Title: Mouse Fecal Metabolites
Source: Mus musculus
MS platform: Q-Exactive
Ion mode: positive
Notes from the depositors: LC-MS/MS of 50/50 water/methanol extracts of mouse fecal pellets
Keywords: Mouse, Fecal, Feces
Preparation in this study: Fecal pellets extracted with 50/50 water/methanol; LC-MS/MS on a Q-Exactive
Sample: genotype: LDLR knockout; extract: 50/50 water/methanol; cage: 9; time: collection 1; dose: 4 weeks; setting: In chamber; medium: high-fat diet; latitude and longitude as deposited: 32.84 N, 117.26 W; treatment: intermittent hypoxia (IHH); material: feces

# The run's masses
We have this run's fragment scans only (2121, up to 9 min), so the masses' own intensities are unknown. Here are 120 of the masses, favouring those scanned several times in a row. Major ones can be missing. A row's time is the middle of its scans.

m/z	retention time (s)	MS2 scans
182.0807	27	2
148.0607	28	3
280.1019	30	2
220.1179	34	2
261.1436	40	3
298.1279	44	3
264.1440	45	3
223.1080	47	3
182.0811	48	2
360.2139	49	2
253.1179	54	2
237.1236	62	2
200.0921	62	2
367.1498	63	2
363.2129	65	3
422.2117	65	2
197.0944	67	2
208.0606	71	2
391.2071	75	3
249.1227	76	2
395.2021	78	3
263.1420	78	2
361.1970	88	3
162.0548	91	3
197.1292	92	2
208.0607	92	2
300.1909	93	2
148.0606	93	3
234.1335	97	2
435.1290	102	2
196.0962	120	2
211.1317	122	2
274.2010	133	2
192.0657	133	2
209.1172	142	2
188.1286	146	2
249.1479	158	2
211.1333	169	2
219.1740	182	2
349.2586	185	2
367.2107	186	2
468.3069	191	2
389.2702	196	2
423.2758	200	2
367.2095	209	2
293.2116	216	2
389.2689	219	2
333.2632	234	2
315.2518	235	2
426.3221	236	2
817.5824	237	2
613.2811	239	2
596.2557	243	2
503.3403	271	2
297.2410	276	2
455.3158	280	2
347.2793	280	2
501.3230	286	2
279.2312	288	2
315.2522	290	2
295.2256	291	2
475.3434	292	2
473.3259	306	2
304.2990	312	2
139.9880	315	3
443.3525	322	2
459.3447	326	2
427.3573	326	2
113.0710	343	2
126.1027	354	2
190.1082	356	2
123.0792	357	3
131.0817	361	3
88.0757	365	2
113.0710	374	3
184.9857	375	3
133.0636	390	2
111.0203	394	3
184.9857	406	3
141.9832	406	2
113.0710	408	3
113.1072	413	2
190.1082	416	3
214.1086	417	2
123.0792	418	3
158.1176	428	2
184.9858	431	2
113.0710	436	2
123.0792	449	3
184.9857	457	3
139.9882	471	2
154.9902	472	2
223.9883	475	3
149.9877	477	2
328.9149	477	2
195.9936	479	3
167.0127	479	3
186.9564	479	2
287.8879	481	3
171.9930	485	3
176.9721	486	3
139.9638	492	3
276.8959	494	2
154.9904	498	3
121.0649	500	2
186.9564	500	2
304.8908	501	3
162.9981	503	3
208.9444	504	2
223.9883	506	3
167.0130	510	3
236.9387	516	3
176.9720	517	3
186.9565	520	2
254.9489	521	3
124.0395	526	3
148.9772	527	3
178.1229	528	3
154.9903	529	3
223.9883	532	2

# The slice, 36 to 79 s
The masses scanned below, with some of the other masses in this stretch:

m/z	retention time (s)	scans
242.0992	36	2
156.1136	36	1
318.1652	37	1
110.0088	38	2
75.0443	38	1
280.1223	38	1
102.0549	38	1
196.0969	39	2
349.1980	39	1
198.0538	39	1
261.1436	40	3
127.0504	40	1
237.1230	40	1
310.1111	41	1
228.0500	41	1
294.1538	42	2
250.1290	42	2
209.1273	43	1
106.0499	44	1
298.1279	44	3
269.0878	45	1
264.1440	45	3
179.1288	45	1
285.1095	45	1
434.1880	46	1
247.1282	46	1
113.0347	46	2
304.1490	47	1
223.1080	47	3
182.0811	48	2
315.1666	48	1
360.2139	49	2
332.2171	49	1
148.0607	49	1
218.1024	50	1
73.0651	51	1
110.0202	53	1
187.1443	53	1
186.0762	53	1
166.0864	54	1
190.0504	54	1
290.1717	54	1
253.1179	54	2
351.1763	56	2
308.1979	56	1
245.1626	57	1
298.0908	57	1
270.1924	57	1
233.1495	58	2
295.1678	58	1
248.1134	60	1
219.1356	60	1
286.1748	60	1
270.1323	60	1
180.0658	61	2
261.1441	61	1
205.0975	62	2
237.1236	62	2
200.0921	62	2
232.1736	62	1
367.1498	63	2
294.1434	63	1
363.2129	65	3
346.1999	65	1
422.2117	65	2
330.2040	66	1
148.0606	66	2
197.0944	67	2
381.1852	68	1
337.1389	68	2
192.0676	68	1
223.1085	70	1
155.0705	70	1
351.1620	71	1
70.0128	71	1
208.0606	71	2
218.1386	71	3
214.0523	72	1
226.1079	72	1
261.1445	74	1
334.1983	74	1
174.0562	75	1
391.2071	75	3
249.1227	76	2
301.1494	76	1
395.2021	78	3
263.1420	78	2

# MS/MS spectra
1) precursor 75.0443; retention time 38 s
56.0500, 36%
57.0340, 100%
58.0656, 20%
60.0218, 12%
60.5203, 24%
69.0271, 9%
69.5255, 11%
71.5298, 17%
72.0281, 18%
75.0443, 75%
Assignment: C3H7O2+; most likely C3H6O2 as [M+H]+. No structure assigned.

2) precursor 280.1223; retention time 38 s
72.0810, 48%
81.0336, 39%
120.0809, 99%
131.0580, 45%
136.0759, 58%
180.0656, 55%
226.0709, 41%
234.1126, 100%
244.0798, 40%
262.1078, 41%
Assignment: Small ions: 120.0809 C8H10N+, 72.0810 C4H10N+. Often a marker: 120.0809 (phenylalanine immonium); isomers are possible. No confident formula. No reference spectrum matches.

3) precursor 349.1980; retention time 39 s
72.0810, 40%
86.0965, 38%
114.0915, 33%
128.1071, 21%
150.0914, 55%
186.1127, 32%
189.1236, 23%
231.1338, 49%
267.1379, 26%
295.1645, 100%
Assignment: C15H29N2O7+; most likely C15H28N2O7 as [M+H]+. No structure assigned. Likely class: Carboxylic acids and derivatives.
Peak assignments: m/z 72.0810 C4H10N+; m/z 86.0965 C5H12N+; m/z 114.0915 C6H12NO+; m/z 128.1071 C7H14NO+; m/z 150.0914 C9H12NO+; m/z 186.1127 C9H16NO3+; m/z 189.1236 C8H17N2O3+; m/z 231.1338 C10H19N2O4+; m/z 295.1645 C15H23N2O4+ loss of 3 H2O

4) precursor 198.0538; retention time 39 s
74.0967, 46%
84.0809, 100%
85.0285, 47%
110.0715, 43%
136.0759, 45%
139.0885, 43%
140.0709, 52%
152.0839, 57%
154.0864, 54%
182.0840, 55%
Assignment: Small ions: 84.0809 C5H10N+, 74.0967 C4H12N+. Often a marker: 84.0809 (lysine or pipecolate immonium); isomers are possible. No confident formula. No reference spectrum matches.

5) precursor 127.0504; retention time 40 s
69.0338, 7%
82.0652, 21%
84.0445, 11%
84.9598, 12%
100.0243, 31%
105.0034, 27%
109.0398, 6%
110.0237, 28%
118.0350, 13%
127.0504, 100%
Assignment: Tentatively Thymine, Cc1cnc(O)nc1O (C5H6N2O2, [M+H]+).

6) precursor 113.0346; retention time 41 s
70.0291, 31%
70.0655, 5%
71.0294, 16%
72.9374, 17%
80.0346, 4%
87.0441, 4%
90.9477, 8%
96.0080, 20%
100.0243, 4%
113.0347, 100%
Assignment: Tentatively Uracil, O=c1cc[nH]c(=O)[nH]1 (C4H4N2O2, [M+H]+).

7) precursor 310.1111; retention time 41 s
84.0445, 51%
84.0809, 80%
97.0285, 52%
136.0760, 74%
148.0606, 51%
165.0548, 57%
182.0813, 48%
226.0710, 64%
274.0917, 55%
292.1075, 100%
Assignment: C11H20NO9+; most likely C11H19NO9 as [M+H]+. No structure assigned. A better scan would help confirm this.
Peak assignments: m/z 84.0445 C4H6NO+; m/z 84.0809 C5H10N+; m/z 97.0285 C5H5O2+; m/z 136.0760 C8H10NO+; m/z 148.0606 C5H10NO4+; m/z 165.0548 C9H9O3+; m/z 182.0813 C9H12NO3+; m/z 226.0710 C10H12NO5+; m/z 274.0917 C11H16NO7+ loss of 2 H2O
Chance of each structure for C11H19NO9 [M+H]+: N-acetylneuraminate, CC(=O)NC1C(O)CC(O)(C(=O)O)OC1C(O)C(O)CO (0.25); Aceneuramic acid, CC(=O)NC(C(O)CC(=O)C(=O)O)C(O)C(O)C(O)CO (0.17); CC(=O)NC(C(O)C(O)CO)C1OC(O)(C(=O)O)CC1O (0.12); CC(=O)NC1C(O)CC2(OC1C(O)C(O)CO)OC2(O)O (0.04); CC(=O)NC1C(O)CC(O)(C(=O)O)OC(C(O)CO)C1O (0.03); other (0.39)

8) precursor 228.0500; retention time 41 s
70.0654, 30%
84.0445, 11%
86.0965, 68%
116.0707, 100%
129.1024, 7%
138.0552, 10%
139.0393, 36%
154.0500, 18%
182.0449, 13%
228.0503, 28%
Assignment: Ion formula C9H10NO6+; adduct and structure open.

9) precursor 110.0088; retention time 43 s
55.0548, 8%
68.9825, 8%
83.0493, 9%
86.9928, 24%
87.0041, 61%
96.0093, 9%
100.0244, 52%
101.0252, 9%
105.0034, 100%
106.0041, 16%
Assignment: Likely magnesium adduct ion: MgC3H4NO2+.

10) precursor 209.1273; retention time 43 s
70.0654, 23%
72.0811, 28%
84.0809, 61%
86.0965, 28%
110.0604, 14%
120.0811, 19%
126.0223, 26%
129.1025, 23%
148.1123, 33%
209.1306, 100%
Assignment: Ranked ion formulas (unconfirmed): C11H17N2O2+, score 0.59. Under C11H17N2O2+: peaks explained: 148.1123 C10H14N+, 129.1025 C6H13N2O+, 120.0811 C8H10N+, 110.0604 C6H8NO+, 86.0965 C5H12N+, 84.0809 C5H10N+, 72.0811 C4H10N+, 70.0654 C4H8N+. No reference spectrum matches.

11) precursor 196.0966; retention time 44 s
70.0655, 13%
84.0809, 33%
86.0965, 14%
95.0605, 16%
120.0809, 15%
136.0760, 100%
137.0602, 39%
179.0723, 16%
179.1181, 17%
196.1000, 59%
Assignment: Losses from the precursor: C2H4O2 to 136.0760. Ranked ion formulas (unconfirmed): C10H14NO3+, score 0.82. Top candidate: [M+H]+ of C10H13NO3. Under C10H14NO3+: peaks explained: 137.0602 C8H9O2+, 136.0760 C8H10NO+, 120.0809 C8H10N+, 84.0809 C5H10N+, 70.0655 C4H8N+. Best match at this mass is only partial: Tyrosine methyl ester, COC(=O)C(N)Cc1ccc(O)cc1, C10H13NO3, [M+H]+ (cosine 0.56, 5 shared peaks).

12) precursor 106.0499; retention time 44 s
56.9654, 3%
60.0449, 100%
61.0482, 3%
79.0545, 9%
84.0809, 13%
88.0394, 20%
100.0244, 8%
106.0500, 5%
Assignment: [M+H]+ of C3H7NO3, probably SERINE, NC(CO)C(=O)O. Likely class: Carboxylic acids and derivatives.
Peak assignments: m/z 60.0449 C2H6NO+ loss of CH2O2; m/z 88.0394 C3H6NO2+ loss of H2O; m/z 106.0500 C3H8NO3+ precursor
Chance of each structure for C3H7NO3 [M+H]+: SERINE, NC(CO)C(=O)O (0.82); other (0.18)

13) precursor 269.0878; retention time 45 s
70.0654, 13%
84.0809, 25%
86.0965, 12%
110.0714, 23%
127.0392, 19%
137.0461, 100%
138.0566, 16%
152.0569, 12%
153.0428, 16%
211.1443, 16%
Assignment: Tentatively Allopurinol riboside, OCC1OC(n2ncc3c(O)ncnc32)C(O)C1O (C10H12N4O5, [M+H]+). Likely class: Purine nucleosides.
Peak assignments: m/z 70.0654 C4H8N+; m/z 84.0809 C5H10N+; m/z 110.0714 C5H8N3+; m/z 127.0392 C6H7O3+; m/z 137.0461 C5H5N4O+
Chance of each structure for C10H12N4O5 [M+H]+: Allopurinol riboside, OCC1OC(n2ncc3c(O)ncnc32)C(O)C1O (0.69); Inosine, O=c1nc[nH]c2c1ncn2C1OC(CO)C(O)C1O (0.20); other (0.11)

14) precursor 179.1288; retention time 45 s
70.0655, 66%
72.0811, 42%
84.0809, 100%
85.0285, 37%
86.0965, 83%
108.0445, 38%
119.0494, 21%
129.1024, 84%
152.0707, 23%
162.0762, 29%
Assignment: Ion formula probably C9H15N4+. This spectrum alone may not be enough to confirm it.

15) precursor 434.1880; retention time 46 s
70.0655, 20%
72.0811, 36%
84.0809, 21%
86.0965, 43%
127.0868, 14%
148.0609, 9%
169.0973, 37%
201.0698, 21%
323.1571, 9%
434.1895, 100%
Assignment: Small ions: 86.0965 C5H12N+, 84.0809 C5H10N+, 72.0811 C4H10N+, 70.0655 C4H8N+. Often a marker: 86.0965 (leucine or isoleucine immonium), 84.0809 (lysine or pipecolate immonium), 70.0655 (proline immonium); isomers are possible. No confident formula. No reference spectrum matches.

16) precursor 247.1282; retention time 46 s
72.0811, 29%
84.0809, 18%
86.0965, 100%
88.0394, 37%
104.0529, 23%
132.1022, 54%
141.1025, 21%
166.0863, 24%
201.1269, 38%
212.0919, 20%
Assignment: Tentatively aspartylleucine, CC(C)CC(NC(=O)C(N)CC(=O)O)C(=O)O or a related isomer (C10H18N2O5, [M+H]+). Likely class: Carboxylic acids and derivatives.
Peak assignments: m/z 72.0811 C4H10N+; m/z 84.0809 C5H10N+; m/z 86.0965 C5H12N+; m/z 88.0394 C3H6NO2+; m/z 132.1022 C6H14NO2+; m/z 141.1025 C7H13N2O+; m/z 166.0863 C9H12NO2+; m/z 212.0919 C10H14NO4+ loss of H2O + NH3

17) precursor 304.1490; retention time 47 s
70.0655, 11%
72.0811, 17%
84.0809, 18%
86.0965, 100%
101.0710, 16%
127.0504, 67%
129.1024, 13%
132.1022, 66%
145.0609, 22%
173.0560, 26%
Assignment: C12H22N3O6+; most likely C12H21N3O6 as [M+H]+. No structure assigned.
Peak assignments: m/z 70.0655 C4H8N+; m/z 72.0811 C4H10N+; m/z 84.0809 C5H10N+; m/z 86.0965 C5H12N+; m/z 101.0710 C4H9N2O+; m/z 127.0504 C5H7N2O2+; m/z 129.1024 C6H13N2O+; m/z 132.1022 C6H14NO2+; m/z 145.0609 C5H9N2O3+; m/z 173.0560 C6H9N2O4+
Chance of each structure for C12H21N3O6 [M+H]+: Gly-Asp-Ile, CCC(C)C(NC(=O)C(CC(=O)O)NC(=O)CN)C(=O)O (0.15); Gly-Asp-Leu, CC(C)CC(NC(=O)C(CC(=O)O)NC(=O)CN)C(=O)O (0.07); Asp-Gly-Leu, CC(C)CC(NC(=O)CNC(=O)C(N)CC(=O)O)C(=O)O (0.04); other (0.74)

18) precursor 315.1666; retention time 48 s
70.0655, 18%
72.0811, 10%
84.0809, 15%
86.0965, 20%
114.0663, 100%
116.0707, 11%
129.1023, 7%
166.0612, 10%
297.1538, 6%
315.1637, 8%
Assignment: Ion formula probably C13H23N4O5+. This spectrum alone may not be enough to confirm it.
Peak assignments: m/z 70.0655 C4H8N+; m/z 72.0811 C4H10N+; m/z 84.0809 C5H10N+; m/z 86.0965 C5H12N+; m/z 114.0663 C4H8N3O+; m/z 129.1023 C6H13N2O+; m/z 166.0612 C7H8N3O2+; m/z 297.1538 C13H21N4O4+ loss of H2O; m/z 315.1637 C13H23N4O5+ precursor

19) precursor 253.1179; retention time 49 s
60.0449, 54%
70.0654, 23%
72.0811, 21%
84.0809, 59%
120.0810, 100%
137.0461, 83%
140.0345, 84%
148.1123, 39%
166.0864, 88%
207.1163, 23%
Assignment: Tentative: Ser-phe (C12H16N2O4, [M+H]+), NC(CO)C(=O)NC(Cc1ccccc1)C(=O)O, or a close isomer. Compound class: Organic acids and derivatives > Carboxylic acids and derivatives.
Peak assignments: m/z 60.0449 C2H6NO+; m/z 70.0654 C4H8N+; m/z 72.0811 C4H10N+; m/z 84.0809 C5H10N+; m/z 120.0810 C8H10N+; m/z 166.0864 C9H12NO2+ loss of C3H5NO2

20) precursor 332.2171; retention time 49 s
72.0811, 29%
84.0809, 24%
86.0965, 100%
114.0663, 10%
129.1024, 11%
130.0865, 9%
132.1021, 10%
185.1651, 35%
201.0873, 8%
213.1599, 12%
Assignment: C15H30N3O5+; most likely C15H29N3O5 as [M+H]+. No structure assigned.
Peak assignments: m/z 72.0811 C4H10N+; m/z 84.0809 C5H10N+; m/z 86.0965 C5H12N+; m/z 114.0663 C4H8N3O+; m/z 129.1024 C6H13N2O+; m/z 130.0865 C6H12NO2+; m/z 132.1021 C6H14NO2+; m/z 185.1651 C10H21N2O+; m/z 201.0873 C8H13N2O4+; m/z 213.1599 C11H21N2O2+
Chance of each structure for C15H29N3O5 [M+H]+: Leu-Val-Thr, CC(C)CC(N)C(=O)NC(C(=O)NC(C(=O)O)C(C)O)C(C)C (0.09); Ile-Val-Thr, CCC(C)C(N)C(=O)NC(C(=O)NC(C(=O)O)C(C)O)C(C)C (0.03); other (0.88)

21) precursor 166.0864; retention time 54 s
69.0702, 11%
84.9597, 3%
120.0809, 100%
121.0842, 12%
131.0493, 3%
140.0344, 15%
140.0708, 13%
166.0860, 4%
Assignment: Ion formula C9H12NO2+; adduct and structure open. Likely class: Carboxylic acids and derivatives.
Peak assignments: m/z 69.0702 C5H9+ loss of C4H3NO2; m/z 120.0809 C8H10N+ loss of CH2O2; m/z 140.0708 C7H10NO2+ loss of C2H2; m/z 166.0860 C9H12NO2+ precursor

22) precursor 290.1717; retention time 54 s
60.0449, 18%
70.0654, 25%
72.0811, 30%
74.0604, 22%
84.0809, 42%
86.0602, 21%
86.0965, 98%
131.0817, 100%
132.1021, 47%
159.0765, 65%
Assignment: C12H24N3O5+; most likely C12H23N3O5 as [M+H]+. No structure assigned. Likely class: Carboxylic acids and derivatives.
Peak assignments: m/z 60.0449 C2H6NO+; m/z 70.0654 C4H8N+; m/z 72.0811 C4H10N+; m/z 74.0604 C3H8NO+; m/z 84.0809 C5H10N+; m/z 86.0602 C4H8NO+; m/z 86.0965 C5H12N+; m/z 131.0817 C5H11N2O2+; m/z 132.1021 C6H14NO2+; m/z 159.0765 C6H11N2O3+
Chance of each structure for C12H23N3O5 [M+H]+: Gly-Thr-Leu, CC(C)CC(NC(=O)C(NC(=O)CN)C(C)O)C(=O)O (0.14); Gly-Thr-Ile, CCC(C)C(NC(=O)C(NC(=O)CN)C(C)O)C(=O)O (0.03); other (0.83)

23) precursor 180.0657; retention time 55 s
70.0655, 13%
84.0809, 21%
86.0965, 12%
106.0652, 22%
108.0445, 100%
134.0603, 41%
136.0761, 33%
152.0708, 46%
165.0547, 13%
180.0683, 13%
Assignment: Ion formula C9H10NO3+; adduct and structure open.
Peak assignments: m/z 106.0652 C7H8N+ loss of C2H2O3; m/z 108.0445 C6H6NO+ loss of C3H4O2; m/z 134.0603 C8H8NO+ loss of CH2O2; m/z 136.0761 C8H10NO+ loss of CO2; m/z 152.0708 C8H10NO2+ loss of CO

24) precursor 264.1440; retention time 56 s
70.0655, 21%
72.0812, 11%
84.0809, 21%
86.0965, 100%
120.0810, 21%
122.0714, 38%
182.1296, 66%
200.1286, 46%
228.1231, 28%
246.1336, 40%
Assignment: Ion formula probably C11H22NO6+.
Peak assignments: m/z 70.0655 C4H8N+; m/z 72.0812 C4H10N+; m/z 84.0809 C5H10N+; m/z 86.0965 C5H12N+; m/z 120.0810 C8H10N+; m/z 200.1286 C10H18NO3+ loss of CH2O2 + H2O; m/z 228.1231 C11H18NO4+ loss of 2 H2O; m/z 246.1336 C11H20NO5+ loss of H2O

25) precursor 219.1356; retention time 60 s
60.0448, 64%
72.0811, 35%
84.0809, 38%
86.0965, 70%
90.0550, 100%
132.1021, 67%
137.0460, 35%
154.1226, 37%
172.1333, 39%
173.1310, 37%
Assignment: C9H19N2O4+; most likely C9H18N2O4 as [M+H]+. No structure assigned. Likely class: Carboxylic acids and derivatives.
Peak assignments: m/z 60.0448 C2H6NO+; m/z 72.0811 C4H10N+; m/z 84.0809 C5H10N+; m/z 86.0965 C5H12N+; m/z 90.0550 C3H8NO2+; m/z 132.1021 C6H14NO2+ loss of C3H5NO2
Chance of each structure for C9H18N2O4 [M+H]+: Ser-Ile, CCC(C)C(NC(=O)C(N)CO)C(=O)O (0.08); Serylleucine, CC(C)CC(NC(=O)C(N)CO)C(=O)O (0.05); other (0.87)

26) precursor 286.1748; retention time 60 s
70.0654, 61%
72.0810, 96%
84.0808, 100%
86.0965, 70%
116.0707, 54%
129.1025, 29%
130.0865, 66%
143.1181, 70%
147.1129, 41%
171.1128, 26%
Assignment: C13H24N3O4+; most likely C13H23N3O4 as [M+H]+. No structure assigned. Likely class: Carboxylic acids and derivatives.
Peak assignments: m/z 70.0654 C4H8N+; m/z 72.0810 C4H10N+; m/z 84.0808 C5H10N+; m/z 86.0965 C5H12N+; m/z 116.0707 C5H10NO2+; m/z 129.1025 C6H13N2O+; m/z 130.0865 C6H12NO2+; m/z 143.1181 C7H15N2O+; m/z 147.1129 C6H15N2O2+; m/z 171.1128 C8H15N2O2+

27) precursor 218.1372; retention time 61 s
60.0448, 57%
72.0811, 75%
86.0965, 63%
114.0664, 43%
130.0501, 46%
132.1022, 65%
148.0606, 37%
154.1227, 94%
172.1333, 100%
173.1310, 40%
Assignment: Ion formula C10H20NO4+; adduct and structure open. Likely class: Carboxylic acids and derivatives.
Peak assignments: m/z 60.0448 C2H6NO+; m/z 72.0811 C4H10N+; m/z 86.0965 C5H12N+; m/z 130.0501 C5H8NO3+ loss of C5H12O; m/z 132.1022 C6H14NO2+ loss of C4H6O2; m/z 148.0606 C5H10NO4+ loss of C5H10; m/z 154.1227 C9H16NO+ loss of CH2O2 + H2O; m/z 172.1333 C9H18NO2+ loss of CH2O2

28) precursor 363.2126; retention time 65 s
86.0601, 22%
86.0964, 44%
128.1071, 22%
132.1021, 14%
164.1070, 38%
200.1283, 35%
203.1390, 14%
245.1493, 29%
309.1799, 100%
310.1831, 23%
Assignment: C16H31N2O7+; most likely C16H30N2O7 as [M+H]+. No structure assigned.
Peak assignments: m/z 86.0601 C4H8NO+; m/z 86.0964 C5H12N+; m/z 128.1071 C7H14NO+; m/z 132.1021 C6H14NO2+; m/z 164.1070 C10H14NO+; m/z 200.1283 C10H18NO3+; m/z 203.1390 C9H19N2O3+; m/z 245.1493 C11H21N2O4+; m/z 309.1799 C16H25N2O4+ loss of 3 H2O

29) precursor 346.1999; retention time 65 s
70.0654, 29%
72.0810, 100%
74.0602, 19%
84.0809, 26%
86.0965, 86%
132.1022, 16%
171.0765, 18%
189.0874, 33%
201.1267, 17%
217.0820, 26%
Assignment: C15H28N3O6+; most likely C15H27N3O6 as [M+H]+. No structure assigned.
Peak assignments: m/z 70.0654 C4H8N+; m/z 72.0810 C4H10N+; m/z 74.0602 C3H8NO+; m/z 84.0809 C5H10N+; m/z 86.0965 C5H12N+; m/z 132.1022 C6H14NO2+; m/z 171.0765 C7H11N2O3+; m/z 189.0874 C7H13N2O4+; m/z 201.1267 C14H17O+; m/z 217.0820 C8H13N2O5+

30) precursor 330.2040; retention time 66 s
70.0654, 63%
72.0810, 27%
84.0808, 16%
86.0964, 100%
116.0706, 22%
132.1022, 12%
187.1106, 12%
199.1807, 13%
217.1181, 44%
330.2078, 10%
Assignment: C15H28N3O5+; most likely C15H27N3O5 as [M+H]+. No structure assigned.
Peak assignments: m/z 70.0654 C4H8N+; m/z 72.0810 C4H10N+; m/z 84.0808 C5H10N+; m/z 86.0964 C5H12N+; m/z 116.0706 C5H10NO2+; m/z 132.1022 C6H14NO2+; m/z 187.1106 C13H15O+; m/z 199.1807 C11H23N2O+; m/z 217.1181 C9H17N2O4+
Chance of each structure for C15H27N3O5 [M+H]+: Ile-Pro-Thr, CCC(C)C(N)C(=O)N1CCCC1C(=O)NC(C(=O)O)C(C)O (0.09); Leu-Pro-Thr, CC(C)CC(N)C(=O)N1CCCC1C(=O)NC(C(=O)O)C(C)O (0.06); other (0.85)

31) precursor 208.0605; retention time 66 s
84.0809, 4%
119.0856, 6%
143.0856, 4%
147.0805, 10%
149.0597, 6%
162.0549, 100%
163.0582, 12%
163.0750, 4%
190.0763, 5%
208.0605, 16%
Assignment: C10H10NO4+; most likely C10H9NO4 as [M+H]+. No structure assigned.
Peak assignments: m/z 149.0597 C9H9O2+ loss of CHNO2; m/z 162.0549 C9H8NO2+ loss of CH2O2; m/z 208.0605 C10H10NO4+ precursor

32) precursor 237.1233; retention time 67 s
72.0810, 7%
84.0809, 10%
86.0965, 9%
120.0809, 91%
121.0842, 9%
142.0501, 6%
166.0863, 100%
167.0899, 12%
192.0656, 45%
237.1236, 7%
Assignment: Ion formula C12H17N2O3+; adduct and structure open. Likely class: Carboxylic acids and derivatives.
Peak assignments: m/z 72.0810 C4H10N+; m/z 84.0809 C5H10N+; m/z 86.0965 C5H12N+; m/z 120.0809 C8H10N+; m/z 142.0501 C6H8NO3+ loss of C6H9N; m/z 166.0863 C9H12NO2+ loss of C3H5NO; m/z 192.0656 C10H10NO3+ loss of C2H7N; m/z 237.1236 C12H17N2O3+ precursor
Chance of each structure for C12H16N2O3 [M+H]+: Ala-phe, CC(N)C(=O)NC(Cc1ccccc1)C(=O)O (0.29); 2-(ethylcarbamoylamino)-3-phenylpropanoic acid, CCNC(=O)NC(Cc1ccccc1)C(=O)O (0.08); beta-Ala-Phe, NCCC(=O)NC(Cc1ccccc1)C(=O)O (0.03); other (0.60)

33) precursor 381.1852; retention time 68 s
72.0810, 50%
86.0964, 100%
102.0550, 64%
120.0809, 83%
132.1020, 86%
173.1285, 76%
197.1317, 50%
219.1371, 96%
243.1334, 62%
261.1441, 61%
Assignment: C15H29N2O9+; most likely C15H28N2O9 as [M+H]+. No structure assigned. Likely class: Carboxylic acids and derivatives.
Peak assignments: m/z 72.0810 C4H10N+; m/z 86.0964 C5H12N+; m/z 102.0550 C4H8NO2+; m/z 120.0809 C8H10N+; m/z 132.1020 C6H14NO2+; m/z 173.1285 C8H17N2O2+; m/z 219.1371 C14H19O2+; m/z 243.1334 C11H19N2O4+; m/z 261.1441 C11H21N2O5+

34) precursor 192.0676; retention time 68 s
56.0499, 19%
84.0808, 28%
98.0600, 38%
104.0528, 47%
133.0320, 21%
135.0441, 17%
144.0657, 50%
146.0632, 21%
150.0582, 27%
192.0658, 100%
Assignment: Tentative: N-acetyl-dl-methionine (C7H13NO3S, [M+H]+), C(=O)(O)C(CCSC)N=C(C)O, or a close isomer. Ambiguous: CCCC(=O)NC(CS)C(=O)O fits too. (Organic acids and derivatives > Carboxylic acids and derivatives).
Peak assignments: m/z 56.0499 C3H6N+; m/z 98.0600 C5H8NO+ loss of C2H6O2S; m/z 104.0528 C4H10NS+ loss of C3H4O3; m/z 133.0320 C5H9O2S+ loss of C2H5NO; m/z 144.0657 C6H10NO3+ loss of CH4S; m/z 146.0632 C6H12NOS+ loss of CH2O2; m/z 150.0582 C5H12NO2S+ loss of C2H2O

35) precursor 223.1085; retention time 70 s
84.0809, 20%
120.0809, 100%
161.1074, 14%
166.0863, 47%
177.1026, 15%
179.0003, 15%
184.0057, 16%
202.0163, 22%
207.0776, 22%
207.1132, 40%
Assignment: [M+H]+ of C11H14N2O3: Glycyl-phenylalanine, NCC(=O)NC(Cc1ccccc1)C(=O)O, or an isomer much like it. Likely class: Carboxylic acids and derivatives.
Peak assignments: m/z 84.0809 C5H10N+; m/z 120.0809 C8H10N+; m/z 161.1074 C10H13N2+ loss of CH2O3; m/z 166.0863 C9H12NO2+ loss of C2H3NO; m/z 177.1026 C10H13N2O+ loss of CH2O2; m/z 207.0776 C10H11N2O3+ loss of CH4

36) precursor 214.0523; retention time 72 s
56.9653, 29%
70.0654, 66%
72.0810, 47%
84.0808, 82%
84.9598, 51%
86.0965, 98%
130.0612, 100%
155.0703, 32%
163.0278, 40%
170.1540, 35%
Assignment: Ranked ion formulas (unconfirmed): C9H12NO3S+, score 0.55. Top candidate: [M+H]+ of C9H11NO3S. Under C9H12NO3S+: fragment formulas: 155.0703 C8H11O3+, 84.0808 C5H10N+, 70.0654 C4H8N+. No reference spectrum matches.

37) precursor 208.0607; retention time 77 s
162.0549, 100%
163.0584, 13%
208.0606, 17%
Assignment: C10H10NO4+; most likely C10H9NO4 as [M+H]+. No structure assigned.
Peak assignments: m/z 162.0549 C9H8NO2+ loss of CH2O2; m/z 208.0606 C10H10NO4+ precursor

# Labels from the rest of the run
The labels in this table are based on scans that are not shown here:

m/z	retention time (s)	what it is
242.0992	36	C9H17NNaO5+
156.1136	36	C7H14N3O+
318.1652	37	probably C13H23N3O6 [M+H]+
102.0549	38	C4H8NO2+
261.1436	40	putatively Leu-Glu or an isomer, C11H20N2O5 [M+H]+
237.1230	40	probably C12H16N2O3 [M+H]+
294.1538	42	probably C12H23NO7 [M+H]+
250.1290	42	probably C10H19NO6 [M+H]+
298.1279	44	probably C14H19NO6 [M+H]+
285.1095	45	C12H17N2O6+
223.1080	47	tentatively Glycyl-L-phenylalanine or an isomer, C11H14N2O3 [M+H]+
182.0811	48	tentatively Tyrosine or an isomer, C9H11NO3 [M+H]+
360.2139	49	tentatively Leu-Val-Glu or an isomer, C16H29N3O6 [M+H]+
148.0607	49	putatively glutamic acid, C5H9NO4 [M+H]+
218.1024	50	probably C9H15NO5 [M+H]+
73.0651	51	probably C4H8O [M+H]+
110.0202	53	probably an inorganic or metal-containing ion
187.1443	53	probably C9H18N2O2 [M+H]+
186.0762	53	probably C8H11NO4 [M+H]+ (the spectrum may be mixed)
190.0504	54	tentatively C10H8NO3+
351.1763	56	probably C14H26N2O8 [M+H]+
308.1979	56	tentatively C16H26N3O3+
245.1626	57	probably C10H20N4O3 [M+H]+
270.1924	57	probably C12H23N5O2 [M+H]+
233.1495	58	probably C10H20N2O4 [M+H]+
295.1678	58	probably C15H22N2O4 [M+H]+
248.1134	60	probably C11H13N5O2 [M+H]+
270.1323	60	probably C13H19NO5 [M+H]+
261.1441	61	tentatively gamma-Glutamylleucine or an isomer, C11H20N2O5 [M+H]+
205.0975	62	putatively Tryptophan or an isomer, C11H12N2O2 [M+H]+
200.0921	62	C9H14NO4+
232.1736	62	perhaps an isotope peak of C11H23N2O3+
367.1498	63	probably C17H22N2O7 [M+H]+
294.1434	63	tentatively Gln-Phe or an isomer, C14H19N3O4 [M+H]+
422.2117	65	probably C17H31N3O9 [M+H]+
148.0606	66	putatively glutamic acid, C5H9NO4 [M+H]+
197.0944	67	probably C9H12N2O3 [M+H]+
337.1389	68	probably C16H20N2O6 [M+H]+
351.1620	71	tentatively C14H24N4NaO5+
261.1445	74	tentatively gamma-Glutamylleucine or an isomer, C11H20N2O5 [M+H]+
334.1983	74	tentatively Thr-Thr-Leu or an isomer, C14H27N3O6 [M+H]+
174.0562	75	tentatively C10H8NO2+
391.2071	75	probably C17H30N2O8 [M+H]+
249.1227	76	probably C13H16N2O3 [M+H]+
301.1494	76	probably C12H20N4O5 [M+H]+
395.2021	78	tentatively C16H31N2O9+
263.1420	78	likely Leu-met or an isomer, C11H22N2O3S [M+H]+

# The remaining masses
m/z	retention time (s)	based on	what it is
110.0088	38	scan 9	probably a magnesium adduct ion
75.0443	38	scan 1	probably C3H6O2 [M+H]+
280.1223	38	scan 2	unknown
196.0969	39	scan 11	unknown
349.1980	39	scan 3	probably C15H28N2O7 [M+H]+
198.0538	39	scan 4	unknown
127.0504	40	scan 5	tentatively Thymine, C5H6N2O2 [M+H]+
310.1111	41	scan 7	probably C11H19NO9 [M+H]+
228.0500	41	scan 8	probably C9H10NO6+
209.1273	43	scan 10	unknown
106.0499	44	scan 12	likely SERINE, C3H7NO3 [M+H]+
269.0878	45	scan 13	tentatively Allopurinol riboside, C10H12N4O5 [M+H]+
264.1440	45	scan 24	tentatively C11H22NO6+
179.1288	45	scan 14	tentatively C9H15N4+
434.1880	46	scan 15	unknown
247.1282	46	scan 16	tentatively aspartylleucine or an isomer, C10H18N2O5 [M+H]+
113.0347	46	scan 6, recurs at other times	tentatively Uracil, C4H4N2O2 [M+H]+ (perhaps background, or a peak's tail)
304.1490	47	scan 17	probably C12H21N3O6 [M+H]+
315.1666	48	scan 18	tentatively C13H23N4O5+
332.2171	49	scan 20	probably C15H29N3O5 [M+H]+
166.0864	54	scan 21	C9H12NO2+
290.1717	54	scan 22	probably C12H23N3O5 [M+H]+
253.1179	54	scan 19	tentatively Ser-phe or an isomer, C12H16N2O4 [M+H]+
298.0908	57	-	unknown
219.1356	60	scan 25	probably C9H18N2O4 [M+H]+
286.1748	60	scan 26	probably C13H23N3O4 [M+H]+
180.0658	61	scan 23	C9H10NO3+
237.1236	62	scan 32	C12H17N2O3+
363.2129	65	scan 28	probably C16H30N2O7 [M+H]+
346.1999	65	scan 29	probably C15H27N3O6 [M+H]+
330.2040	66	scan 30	probably C15H27N3O5 [M+H]+
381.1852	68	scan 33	probably C15H28N2O9 [M+H]+
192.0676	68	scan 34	tentatively N-acetyl-dl-methionine or an isomer, C7H13NO3S [M+H]+
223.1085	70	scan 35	Glycyl-phenylalanine or an isomer, C11H14N2O3 [M+H]+
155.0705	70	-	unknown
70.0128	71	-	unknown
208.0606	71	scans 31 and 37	probably C10H9NO4 [M+H]+
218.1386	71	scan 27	C10H20NO4+
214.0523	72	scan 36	unknown
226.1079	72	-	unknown